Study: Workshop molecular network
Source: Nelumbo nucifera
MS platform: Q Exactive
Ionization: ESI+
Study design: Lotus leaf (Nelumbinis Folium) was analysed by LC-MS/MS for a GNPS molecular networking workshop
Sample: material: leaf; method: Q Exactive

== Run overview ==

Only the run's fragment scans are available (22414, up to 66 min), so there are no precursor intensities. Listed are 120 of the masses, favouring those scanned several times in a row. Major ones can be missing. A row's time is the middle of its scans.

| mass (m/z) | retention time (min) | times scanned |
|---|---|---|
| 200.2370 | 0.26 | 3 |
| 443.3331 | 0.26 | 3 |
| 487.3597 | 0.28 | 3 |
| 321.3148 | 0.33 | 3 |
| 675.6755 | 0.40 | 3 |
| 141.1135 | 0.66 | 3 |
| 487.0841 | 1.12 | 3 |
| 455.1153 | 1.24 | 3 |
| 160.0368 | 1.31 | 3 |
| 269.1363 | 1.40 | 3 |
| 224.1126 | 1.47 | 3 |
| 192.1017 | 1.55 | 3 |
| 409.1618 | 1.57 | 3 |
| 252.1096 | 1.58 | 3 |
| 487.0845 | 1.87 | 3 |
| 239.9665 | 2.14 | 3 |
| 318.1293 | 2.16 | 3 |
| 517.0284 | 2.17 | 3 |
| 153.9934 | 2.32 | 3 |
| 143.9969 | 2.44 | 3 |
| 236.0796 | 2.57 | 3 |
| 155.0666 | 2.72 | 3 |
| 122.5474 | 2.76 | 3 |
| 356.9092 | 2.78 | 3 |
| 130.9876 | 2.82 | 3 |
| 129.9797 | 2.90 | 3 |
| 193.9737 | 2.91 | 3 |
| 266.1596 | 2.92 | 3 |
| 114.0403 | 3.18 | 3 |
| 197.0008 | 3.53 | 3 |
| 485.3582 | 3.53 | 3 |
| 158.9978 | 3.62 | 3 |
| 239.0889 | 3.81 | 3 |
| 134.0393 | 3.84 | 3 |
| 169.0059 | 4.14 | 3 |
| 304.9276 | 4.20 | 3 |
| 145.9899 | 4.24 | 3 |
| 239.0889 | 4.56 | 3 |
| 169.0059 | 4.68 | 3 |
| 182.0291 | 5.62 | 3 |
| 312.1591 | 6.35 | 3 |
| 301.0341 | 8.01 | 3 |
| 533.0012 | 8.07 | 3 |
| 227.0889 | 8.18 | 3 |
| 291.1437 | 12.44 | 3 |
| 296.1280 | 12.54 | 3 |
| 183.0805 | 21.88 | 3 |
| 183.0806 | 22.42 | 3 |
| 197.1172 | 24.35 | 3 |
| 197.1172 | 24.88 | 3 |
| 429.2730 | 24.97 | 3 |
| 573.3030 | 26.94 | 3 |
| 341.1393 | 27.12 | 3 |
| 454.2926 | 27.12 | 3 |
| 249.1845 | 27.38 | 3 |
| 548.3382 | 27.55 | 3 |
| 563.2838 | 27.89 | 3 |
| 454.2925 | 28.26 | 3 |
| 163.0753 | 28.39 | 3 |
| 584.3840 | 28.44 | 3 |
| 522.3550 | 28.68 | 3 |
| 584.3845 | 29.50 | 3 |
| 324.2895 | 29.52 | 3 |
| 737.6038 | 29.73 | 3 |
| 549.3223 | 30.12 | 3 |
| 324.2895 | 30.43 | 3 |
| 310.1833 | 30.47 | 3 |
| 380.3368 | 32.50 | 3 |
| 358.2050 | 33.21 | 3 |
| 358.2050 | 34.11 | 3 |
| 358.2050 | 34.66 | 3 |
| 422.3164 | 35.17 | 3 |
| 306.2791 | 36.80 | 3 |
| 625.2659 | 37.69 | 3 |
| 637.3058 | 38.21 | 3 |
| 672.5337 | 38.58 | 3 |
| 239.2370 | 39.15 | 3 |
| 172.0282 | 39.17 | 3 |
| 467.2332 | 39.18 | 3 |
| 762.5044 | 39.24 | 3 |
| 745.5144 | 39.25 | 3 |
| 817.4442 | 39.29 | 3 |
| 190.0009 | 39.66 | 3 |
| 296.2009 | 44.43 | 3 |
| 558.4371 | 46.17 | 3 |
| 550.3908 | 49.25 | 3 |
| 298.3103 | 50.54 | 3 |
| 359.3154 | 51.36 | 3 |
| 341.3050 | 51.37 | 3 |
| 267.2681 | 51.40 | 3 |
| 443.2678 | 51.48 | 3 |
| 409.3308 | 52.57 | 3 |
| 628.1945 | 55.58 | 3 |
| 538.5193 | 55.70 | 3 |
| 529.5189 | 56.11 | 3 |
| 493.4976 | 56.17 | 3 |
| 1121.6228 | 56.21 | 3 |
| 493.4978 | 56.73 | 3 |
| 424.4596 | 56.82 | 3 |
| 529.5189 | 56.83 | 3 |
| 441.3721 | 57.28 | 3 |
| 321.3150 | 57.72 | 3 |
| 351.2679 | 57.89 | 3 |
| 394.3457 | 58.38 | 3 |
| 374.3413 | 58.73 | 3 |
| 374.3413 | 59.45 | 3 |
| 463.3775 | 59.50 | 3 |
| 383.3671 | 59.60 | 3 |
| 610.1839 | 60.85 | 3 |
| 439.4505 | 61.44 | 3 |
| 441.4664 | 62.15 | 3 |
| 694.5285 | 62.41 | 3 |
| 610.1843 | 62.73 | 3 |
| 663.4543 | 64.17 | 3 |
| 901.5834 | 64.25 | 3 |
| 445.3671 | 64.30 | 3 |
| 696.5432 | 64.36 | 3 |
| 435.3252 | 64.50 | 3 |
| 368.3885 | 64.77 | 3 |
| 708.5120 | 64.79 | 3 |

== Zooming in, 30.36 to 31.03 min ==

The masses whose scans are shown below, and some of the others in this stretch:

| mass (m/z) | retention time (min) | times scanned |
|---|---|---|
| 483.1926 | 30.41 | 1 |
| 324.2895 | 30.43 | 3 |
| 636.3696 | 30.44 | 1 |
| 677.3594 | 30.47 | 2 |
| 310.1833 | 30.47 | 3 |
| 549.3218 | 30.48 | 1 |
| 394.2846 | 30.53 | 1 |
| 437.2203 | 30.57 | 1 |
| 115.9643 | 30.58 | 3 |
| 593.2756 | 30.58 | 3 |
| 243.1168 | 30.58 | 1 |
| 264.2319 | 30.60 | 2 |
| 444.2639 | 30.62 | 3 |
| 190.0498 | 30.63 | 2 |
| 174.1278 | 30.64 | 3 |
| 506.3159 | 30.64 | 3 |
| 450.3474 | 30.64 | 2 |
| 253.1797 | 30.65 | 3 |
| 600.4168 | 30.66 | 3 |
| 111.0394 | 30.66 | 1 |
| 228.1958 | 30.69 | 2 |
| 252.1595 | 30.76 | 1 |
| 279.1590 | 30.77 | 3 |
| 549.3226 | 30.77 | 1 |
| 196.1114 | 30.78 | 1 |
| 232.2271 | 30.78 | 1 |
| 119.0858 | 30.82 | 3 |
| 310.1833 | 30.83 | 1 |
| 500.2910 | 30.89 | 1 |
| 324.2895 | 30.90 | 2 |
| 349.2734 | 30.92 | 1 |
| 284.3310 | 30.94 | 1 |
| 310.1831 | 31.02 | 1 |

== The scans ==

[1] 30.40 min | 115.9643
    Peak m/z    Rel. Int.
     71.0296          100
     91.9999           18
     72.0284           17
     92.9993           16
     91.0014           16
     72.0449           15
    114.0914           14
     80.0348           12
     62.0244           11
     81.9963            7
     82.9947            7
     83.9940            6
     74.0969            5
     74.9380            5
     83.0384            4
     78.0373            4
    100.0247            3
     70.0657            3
No confident formula. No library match.

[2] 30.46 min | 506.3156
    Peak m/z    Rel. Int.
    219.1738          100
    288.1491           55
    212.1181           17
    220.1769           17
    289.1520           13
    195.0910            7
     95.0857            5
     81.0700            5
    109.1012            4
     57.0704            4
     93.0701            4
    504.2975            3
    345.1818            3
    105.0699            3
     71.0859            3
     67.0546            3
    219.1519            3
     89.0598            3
Low-mass fragments fit 95.0857 C7H11+. No confident formula. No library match.

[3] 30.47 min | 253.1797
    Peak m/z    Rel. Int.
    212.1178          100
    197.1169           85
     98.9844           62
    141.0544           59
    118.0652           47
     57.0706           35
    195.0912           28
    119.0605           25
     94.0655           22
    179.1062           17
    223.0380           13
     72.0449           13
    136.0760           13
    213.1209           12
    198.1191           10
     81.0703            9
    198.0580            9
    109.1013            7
Ion C15H25O3+, likely [M+H]+ of C15H24O3; structure open. Some main peaks are unassigned, so the spectrum may be mixed.

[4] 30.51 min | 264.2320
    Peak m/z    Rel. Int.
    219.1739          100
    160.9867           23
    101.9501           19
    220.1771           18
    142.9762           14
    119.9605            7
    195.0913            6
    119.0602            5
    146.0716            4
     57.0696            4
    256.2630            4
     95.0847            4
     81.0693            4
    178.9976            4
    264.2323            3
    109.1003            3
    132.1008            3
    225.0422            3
Composition C17H30NO+; not identified further. (p = 0.92).
Peaks:
- m/z 264.2323 C17H30NO+ (precursor)
- m/z 219.1739 C15H23O+ loss of C2H7N
- m/z 95.0847 C7H11+ loss of C10H19NO
- m/z 81.0693 C6H9+ loss of C11H21NO
- m/z 57.0696 C4H9+

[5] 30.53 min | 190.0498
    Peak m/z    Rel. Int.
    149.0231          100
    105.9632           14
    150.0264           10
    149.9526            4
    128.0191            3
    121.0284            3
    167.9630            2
Ion formula probably C10H8NO3+. (p = 0.53).
Peaks:
- m/z 149.0231 C8H5O3+ loss of C2H3N

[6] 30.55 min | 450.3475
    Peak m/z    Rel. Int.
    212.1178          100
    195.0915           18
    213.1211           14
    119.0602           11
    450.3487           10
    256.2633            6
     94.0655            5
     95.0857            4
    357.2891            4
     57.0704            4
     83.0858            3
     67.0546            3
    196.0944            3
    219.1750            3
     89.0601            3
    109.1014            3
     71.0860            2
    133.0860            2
Ion C29H44N3O+, likely [M+H]+ of C29H43N3O; structure open. (p = 0.93).
Peaks:
- m/z 450.3487 C29H44N3O+ (precursor)
- m/z 256.2633 C16H34NO+ loss of C13H10N2
- m/z 212.1178 C13H14N3+
- m/z 195.0915 C13H11N2+
- m/z 119.0602 C7H7N2+
- m/z 95.0857 C7H11+
- m/z 94.0655 C6H8N+
- m/z 57.0704 C4H9+
Chance of each structure for C29H43N3O [M+H]+:
- CCCCCCCCCCCCCCCC(=O)NC(=Nc1ccccc1)Nc1ccccc1 (in silico) 0.22
- none of these 0.78

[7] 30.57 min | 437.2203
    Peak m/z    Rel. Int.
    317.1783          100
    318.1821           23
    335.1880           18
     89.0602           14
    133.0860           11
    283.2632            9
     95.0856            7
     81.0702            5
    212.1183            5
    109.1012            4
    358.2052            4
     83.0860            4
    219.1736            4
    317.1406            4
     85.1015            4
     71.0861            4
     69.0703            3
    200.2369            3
Low-mass fragments fit 133.0860 C6H13O3+, 95.0856 C7H11+, 89.0602 C4H9O2+, 81.0702 C6H9+. Tentative formulas, best first: C20H37O8S+, score 0.17. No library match.

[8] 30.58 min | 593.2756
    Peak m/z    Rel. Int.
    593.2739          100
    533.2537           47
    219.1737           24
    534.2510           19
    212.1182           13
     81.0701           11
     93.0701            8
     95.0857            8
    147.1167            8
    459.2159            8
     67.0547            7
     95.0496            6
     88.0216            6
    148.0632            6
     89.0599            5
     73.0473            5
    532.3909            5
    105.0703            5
Low-mass fragments fit 147.1167 C11H15+, 105.0703 C8H9+, 95.0857 C7H11+, 95.0496 C6H7O+, 93.0701 C7H9+, 89.0599 C4H9O2+, 81.0701 C6H9+, 67.0547 C5H7+. No confident formula. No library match.

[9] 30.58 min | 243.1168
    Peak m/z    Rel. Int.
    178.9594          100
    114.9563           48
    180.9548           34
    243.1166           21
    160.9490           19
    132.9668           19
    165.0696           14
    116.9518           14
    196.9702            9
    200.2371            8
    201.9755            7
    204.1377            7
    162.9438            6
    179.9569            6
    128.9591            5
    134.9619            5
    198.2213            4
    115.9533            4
Composition C19H15+; not identified further. A better scan would help confirm this. Some main peaks are unassigned, so the spectrum may be mixed.

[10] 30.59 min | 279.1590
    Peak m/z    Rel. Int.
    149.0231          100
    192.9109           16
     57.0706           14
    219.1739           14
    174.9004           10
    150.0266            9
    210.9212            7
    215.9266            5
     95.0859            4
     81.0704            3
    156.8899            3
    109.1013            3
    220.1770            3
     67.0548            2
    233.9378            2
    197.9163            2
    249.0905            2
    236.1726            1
Ion C16H23O4+, likely [M+H]+ of C16H22O4; structure open. (p = 0.98).
Peaks:
- m/z 149.0231 C8H5O3+ loss of C8H18O
- m/z 57.0706 C4H9+
Chance of each structure for C16H22O4 [M+H]+:
- Dibutyl phthalate, CCCCOC(=O)c1ccccc1C(=O)OCCCC 0.18
- Diisobutyl phthalate, CC(C)COC(=O)c1ccccc1C(=O)OCC(C)C 0.06
- MEHP, CCCCC(CC)COC(=O)c1ccccc1C(=O)O 0.03
- none of these 0.73

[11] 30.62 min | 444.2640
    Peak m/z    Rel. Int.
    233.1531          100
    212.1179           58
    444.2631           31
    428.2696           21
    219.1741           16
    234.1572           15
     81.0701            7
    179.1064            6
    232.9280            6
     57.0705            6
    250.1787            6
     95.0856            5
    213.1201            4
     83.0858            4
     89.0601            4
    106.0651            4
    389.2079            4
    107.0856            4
Tentative formulas, best first: C28H34N3O2+, score 0.73. If right, neutral C28H33N3O2, [M+H]+. Assuming C28H34N3O2+: peaks explained: 233.1531 C15H21O2+, 219.1741 C15H23O+, 212.1179 C13H14N3+, 179.1064 C11H15O2+, 95.0856 C7H11+, 83.0858 C6H11+, 81.0701 C6H9+, 57.0705 C4H9+. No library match.

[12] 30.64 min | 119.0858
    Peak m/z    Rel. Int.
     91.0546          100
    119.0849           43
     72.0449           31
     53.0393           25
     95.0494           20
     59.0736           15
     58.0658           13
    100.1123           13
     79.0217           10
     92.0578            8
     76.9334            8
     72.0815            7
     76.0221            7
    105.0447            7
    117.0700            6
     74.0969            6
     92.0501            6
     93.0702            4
Composition C9H11+; not identified further. May be an in-source fragment. (p = 0.94).
Peaks:
- m/z 119.0849 C9H11+ (precursor)
- m/z 93.0702 C7H9+ loss of C2H2
- m/z 91.0546 C7H7+ loss of C2H4
- m/z 53.0393 C4H5+ loss of C5H6

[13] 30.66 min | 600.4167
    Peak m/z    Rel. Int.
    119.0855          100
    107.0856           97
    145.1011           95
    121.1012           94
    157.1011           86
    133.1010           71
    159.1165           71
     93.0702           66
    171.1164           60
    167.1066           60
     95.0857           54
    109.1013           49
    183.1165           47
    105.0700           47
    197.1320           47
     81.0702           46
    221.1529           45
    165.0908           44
Low-mass fragments fit 159.1165 C12H15+, 157.1011 C12H13+, 145.1011 C11H13+, 133.1010 C10H13+, 121.1012 C9H13+, 119.0855 C9H11+, 109.1013 C8H13+, 107.0856 C8H11+, 105.0700 C8H9+, 95.0857 C7H11+, 93.0702 C7H9+, 81.0702 C6H9+. No confident formula. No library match.

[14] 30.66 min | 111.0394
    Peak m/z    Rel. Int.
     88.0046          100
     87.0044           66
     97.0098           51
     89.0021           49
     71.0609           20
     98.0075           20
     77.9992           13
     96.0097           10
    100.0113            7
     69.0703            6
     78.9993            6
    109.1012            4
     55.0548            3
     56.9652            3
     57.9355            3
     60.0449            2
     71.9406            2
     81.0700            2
No confident formula. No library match.

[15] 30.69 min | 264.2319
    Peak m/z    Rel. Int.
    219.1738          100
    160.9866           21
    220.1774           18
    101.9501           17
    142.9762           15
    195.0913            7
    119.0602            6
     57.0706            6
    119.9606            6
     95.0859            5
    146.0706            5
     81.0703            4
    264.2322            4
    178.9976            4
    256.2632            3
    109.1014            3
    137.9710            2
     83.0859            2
Composition C17H30NO+; not identified further. (p = 0.92). Class: Benzene and substituted derivatives.
Peaks:
- m/z 264.2322 C17H30NO+ (precursor)
- m/z 219.1738 C15H23O+ loss of C2H7N
- m/z 95.0859 C7H11+ loss of C10H19NO
- m/z 81.0703 C6H9+ loss of C11H21NO
- m/z 57.0706 C4H9+

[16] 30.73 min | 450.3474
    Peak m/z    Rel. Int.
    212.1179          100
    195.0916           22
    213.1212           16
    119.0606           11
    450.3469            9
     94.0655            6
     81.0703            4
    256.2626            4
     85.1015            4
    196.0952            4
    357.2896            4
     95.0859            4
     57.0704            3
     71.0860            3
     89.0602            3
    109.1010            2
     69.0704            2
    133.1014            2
Ion C29H44N3O+, likely [M+H]+ of C29H43N3O; structure open. (p = 0.93).
Peaks:
- m/z 450.3469 C29H44N3O+ (precursor)
- m/z 212.1179 C13H14N3+
- m/z 195.0916 C13H11N2+
- m/z 119.0606 C7H7N2+
- m/z 94.0655 C6H8N+
- m/z 81.0703 C6H9+
Chance of each structure for C29H43N3O [M+H]+:
- CCCCCCCCCCCCCCCC(=O)NC(=Nc1ccccc1)Nc1ccccc1 (in silico) 0.22
- none of these 0.78

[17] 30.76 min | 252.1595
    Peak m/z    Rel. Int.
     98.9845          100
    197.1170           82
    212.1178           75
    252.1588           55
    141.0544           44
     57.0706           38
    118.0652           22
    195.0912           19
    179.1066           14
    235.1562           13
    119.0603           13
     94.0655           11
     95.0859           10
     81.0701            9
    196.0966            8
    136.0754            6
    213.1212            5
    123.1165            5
Low-mass fragments fit 141.0544 C7H9O3+, 136.0754 C8H10NO+, 123.1165 C9H15+, 118.0652 C8H8N+, 95.0859 C7H11+, 94.0655 C6H8N+, 81.0701 C6H9+. No confident formula. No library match.

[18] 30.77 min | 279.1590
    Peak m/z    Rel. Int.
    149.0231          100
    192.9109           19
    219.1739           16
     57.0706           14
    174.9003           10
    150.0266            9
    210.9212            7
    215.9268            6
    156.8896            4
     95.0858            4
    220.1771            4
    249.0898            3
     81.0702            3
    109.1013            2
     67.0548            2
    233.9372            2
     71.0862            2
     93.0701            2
Ion C16H23O4+, likely [M+H]+ of C16H22O4; structure open. (p = 0.98).
Peaks:
- m/z 149.0231 C8H5O3+ loss of C8H18O
- m/z 57.0706 C4H9+
Chance of each structure for C16H22O4 [M+H]+:
- Dibutyl phthalate, CCCCOC(=O)c1ccccc1C(=O)OCCCC 0.18
- Diisobutyl phthalate, CC(C)COC(=O)c1ccccc1C(=O)OCC(C)C 0.06
- MEHP, CCCCC(CC)COC(=O)c1ccccc1C(=O)O 0.03
- none of these 0.73

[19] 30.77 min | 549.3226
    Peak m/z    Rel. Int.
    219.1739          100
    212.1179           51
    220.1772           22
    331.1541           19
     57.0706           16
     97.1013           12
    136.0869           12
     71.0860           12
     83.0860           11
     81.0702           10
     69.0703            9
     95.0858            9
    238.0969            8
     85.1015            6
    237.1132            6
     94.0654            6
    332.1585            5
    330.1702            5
Low-mass fragments fit 136.0869 C7H10N3+, 97.1013 C7H13+, 95.0858 C7H11+, 94.0654 C6H8N+, 85.1015 C6H13+, 83.0860 C6H11+, 81.0702 C6H9+, 71.0860 C5H11+, 69.0703 C5H9+. No confident formula. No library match.

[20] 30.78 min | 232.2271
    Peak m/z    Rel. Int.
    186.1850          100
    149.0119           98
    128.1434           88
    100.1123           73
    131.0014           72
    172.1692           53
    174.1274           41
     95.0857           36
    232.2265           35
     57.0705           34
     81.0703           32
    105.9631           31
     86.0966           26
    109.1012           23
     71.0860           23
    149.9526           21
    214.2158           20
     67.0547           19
Composition C13H30NO2+; not identified further. (p = 0.91).
Peaks:
- m/z 232.2265 C13H30NO2+ (precursor)
- m/z 214.2158 C13H28NO+ loss of H2O
- m/z 186.1850 C11H24NO+ loss of C2H6O
- m/z 172.1692 C10H22NO+ loss of C3H8O
- m/z 109.1012 C8H13+
- m/z 95.0857 C7H11+
- m/z 81.0703 C6H9+
- m/z 71.0860 C5H11+ loss of C8H19NO2
- m/z 67.0547 C5H7+
- m/z 57.0705 C4H9+ loss of C9H21NO2

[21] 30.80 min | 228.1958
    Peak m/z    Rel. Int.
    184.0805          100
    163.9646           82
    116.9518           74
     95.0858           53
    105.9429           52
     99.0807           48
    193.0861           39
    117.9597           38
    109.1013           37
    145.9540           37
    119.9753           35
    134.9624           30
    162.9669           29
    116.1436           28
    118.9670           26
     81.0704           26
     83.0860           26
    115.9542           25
Ion formula probably C13H26NO2+.

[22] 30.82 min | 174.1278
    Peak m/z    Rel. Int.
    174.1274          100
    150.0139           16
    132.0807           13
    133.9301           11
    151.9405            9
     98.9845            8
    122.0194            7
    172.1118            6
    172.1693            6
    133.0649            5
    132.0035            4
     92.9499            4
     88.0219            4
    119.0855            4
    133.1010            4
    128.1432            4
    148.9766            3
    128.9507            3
Neutral losses: C3H6 to 132.0807. Low-mass fragments fit 172.1118 C12H14N+, 133.1010 C10H13+, 132.0807 C9H10N+, 119.0855 C9H11+. No confident formula. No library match.

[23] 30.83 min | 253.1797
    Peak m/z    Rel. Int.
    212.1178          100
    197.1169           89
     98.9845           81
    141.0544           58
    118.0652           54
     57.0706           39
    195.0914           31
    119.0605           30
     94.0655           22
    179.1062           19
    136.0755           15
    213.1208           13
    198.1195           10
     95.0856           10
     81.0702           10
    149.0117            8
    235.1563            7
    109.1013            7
Ion C15H25O3+, likely [M+H]+ of C15H24O3; structure open. Some main peaks are unassigned, so the spectrum may be mixed.

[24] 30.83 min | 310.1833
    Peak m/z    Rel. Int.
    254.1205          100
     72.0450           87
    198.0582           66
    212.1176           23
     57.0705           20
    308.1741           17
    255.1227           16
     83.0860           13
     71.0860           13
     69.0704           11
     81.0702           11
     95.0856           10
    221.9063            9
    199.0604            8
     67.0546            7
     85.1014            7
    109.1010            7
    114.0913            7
Ion C17H28NO2S+, likely [M+H]+ of C17H27NO2S; structure open. (p = 0.95).
Peaks:
- m/z 254.1205 C13H20NO2S+ loss of C4H8
- m/z 198.0582 C9H12NO2S+ loss of C8H16
- m/z 114.0913 C6H12NO+ loss of C11H16OS
- m/z 109.1010 C8H13+
- m/z 95.0856 C7H11+
- m/z 85.1014 C6H13+
- m/z 83.0860 C6H11+
- m/z 81.0702 C6H9+
- m/z 72.0450 C3H6NO+
- m/z 71.0860 C5H11+
- m/z 69.0704 C5H9+
- m/z 67.0546 C5H7+
- m/z 57.0705 C4H9+

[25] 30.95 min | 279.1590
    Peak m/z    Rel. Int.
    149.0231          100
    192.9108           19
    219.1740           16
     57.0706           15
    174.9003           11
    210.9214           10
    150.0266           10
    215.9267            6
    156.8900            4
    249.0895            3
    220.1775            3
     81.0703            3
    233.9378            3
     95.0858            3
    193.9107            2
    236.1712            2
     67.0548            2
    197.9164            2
Ion C16H23O4+, likely [M+H]+ of C16H22O4; structure open. (p = 0.98).
Peaks:
- m/z 149.0231 C8H5O3+ loss of C8H18O
- m/z 57.0706 C4H9+
Chance of each structure for C16H22O4 [M+H]+:
- Dibutyl phthalate, CCCCOC(=O)c1ccccc1C(=O)OCCCC 0.18
- Diisobutyl phthalate, CC(C)COC(=O)c1ccccc1C(=O)OCC(C)C 0.06
- MEHP, CCCCC(CC)COC(=O)c1ccccc1C(=O)O 0.03
- none of these 0.73

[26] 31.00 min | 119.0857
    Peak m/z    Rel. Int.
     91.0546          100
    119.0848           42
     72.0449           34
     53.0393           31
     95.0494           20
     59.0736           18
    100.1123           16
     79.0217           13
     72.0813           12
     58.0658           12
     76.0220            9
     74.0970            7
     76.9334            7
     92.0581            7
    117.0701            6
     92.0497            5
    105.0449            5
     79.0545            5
Composition C9H11+; not identified further. May be an in-source fragment. (p = 0.92).
Peaks:
- m/z 119.0848 C9H11+ (precursor)
- m/z 91.0546 C7H7+ loss of C2H4
- m/z 79.0545 C6H7+ loss of C3H4
- m/z 53.0393 C4H5+ loss of C5H6

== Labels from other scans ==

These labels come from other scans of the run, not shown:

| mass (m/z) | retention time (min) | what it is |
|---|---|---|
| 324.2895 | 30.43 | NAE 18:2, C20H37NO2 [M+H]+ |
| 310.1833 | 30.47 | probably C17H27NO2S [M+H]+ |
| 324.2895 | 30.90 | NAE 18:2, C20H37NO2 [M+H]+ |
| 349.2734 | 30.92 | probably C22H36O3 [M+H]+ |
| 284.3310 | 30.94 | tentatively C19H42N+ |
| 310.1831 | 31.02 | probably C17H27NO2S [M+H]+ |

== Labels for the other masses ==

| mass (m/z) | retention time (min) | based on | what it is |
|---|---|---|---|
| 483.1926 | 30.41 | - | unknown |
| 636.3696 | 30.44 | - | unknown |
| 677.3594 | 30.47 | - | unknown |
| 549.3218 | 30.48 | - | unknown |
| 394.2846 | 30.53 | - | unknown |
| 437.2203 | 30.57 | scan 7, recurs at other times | unknown (perhaps background, or a peak's tail) |
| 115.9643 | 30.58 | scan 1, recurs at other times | unknown (perhaps background, or a peak's tail) |
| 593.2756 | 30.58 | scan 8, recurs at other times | unknown (perhaps background, or a peak's tail) |
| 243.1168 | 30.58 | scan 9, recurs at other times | probably C19H15+ (the spectrum may be mixed) (perhaps background, or a peak's tail) |
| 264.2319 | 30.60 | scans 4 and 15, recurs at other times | C17H30NO+ (perhaps background, or a peak's tail) |
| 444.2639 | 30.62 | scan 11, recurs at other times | unknown (perhaps background, or a peak's tail) |
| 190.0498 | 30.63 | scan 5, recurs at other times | tentatively C10H8NO3+ (perhaps background, or a peak's tail) |
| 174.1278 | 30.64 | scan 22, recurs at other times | unknown (perhaps background, or a peak's tail) |
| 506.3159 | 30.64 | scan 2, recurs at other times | unknown (perhaps background, or a peak's tail) |
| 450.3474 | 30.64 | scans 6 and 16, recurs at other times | probably C29H43N3O [M+H]+ (perhaps background, or a peak's tail) |
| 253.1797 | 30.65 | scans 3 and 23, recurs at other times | probably C15H24O3 [M+H]+ (the spectrum may be mixed) (perhaps background, or a peak's tail) |
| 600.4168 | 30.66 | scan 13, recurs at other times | unknown (perhaps background, or a peak's tail) |
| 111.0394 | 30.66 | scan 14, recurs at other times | unknown (perhaps background, or a peak's tail) |
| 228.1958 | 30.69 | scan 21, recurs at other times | tentatively C13H26NO2+ (perhaps background, or a peak's tail) |
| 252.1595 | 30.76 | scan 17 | unknown |
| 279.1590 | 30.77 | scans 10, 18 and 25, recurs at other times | probably C16H22O4 [M+H]+ (perhaps background, or a peak's tail) |
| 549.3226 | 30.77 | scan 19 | unknown |
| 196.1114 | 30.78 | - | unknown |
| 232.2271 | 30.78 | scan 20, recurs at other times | C13H30NO2+ (perhaps background, or a peak's tail) |
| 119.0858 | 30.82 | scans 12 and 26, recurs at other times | probably C9H11+ (perhaps background, or a peak's tail) |
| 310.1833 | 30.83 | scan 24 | probably C17H27NO2S [M+H]+ |
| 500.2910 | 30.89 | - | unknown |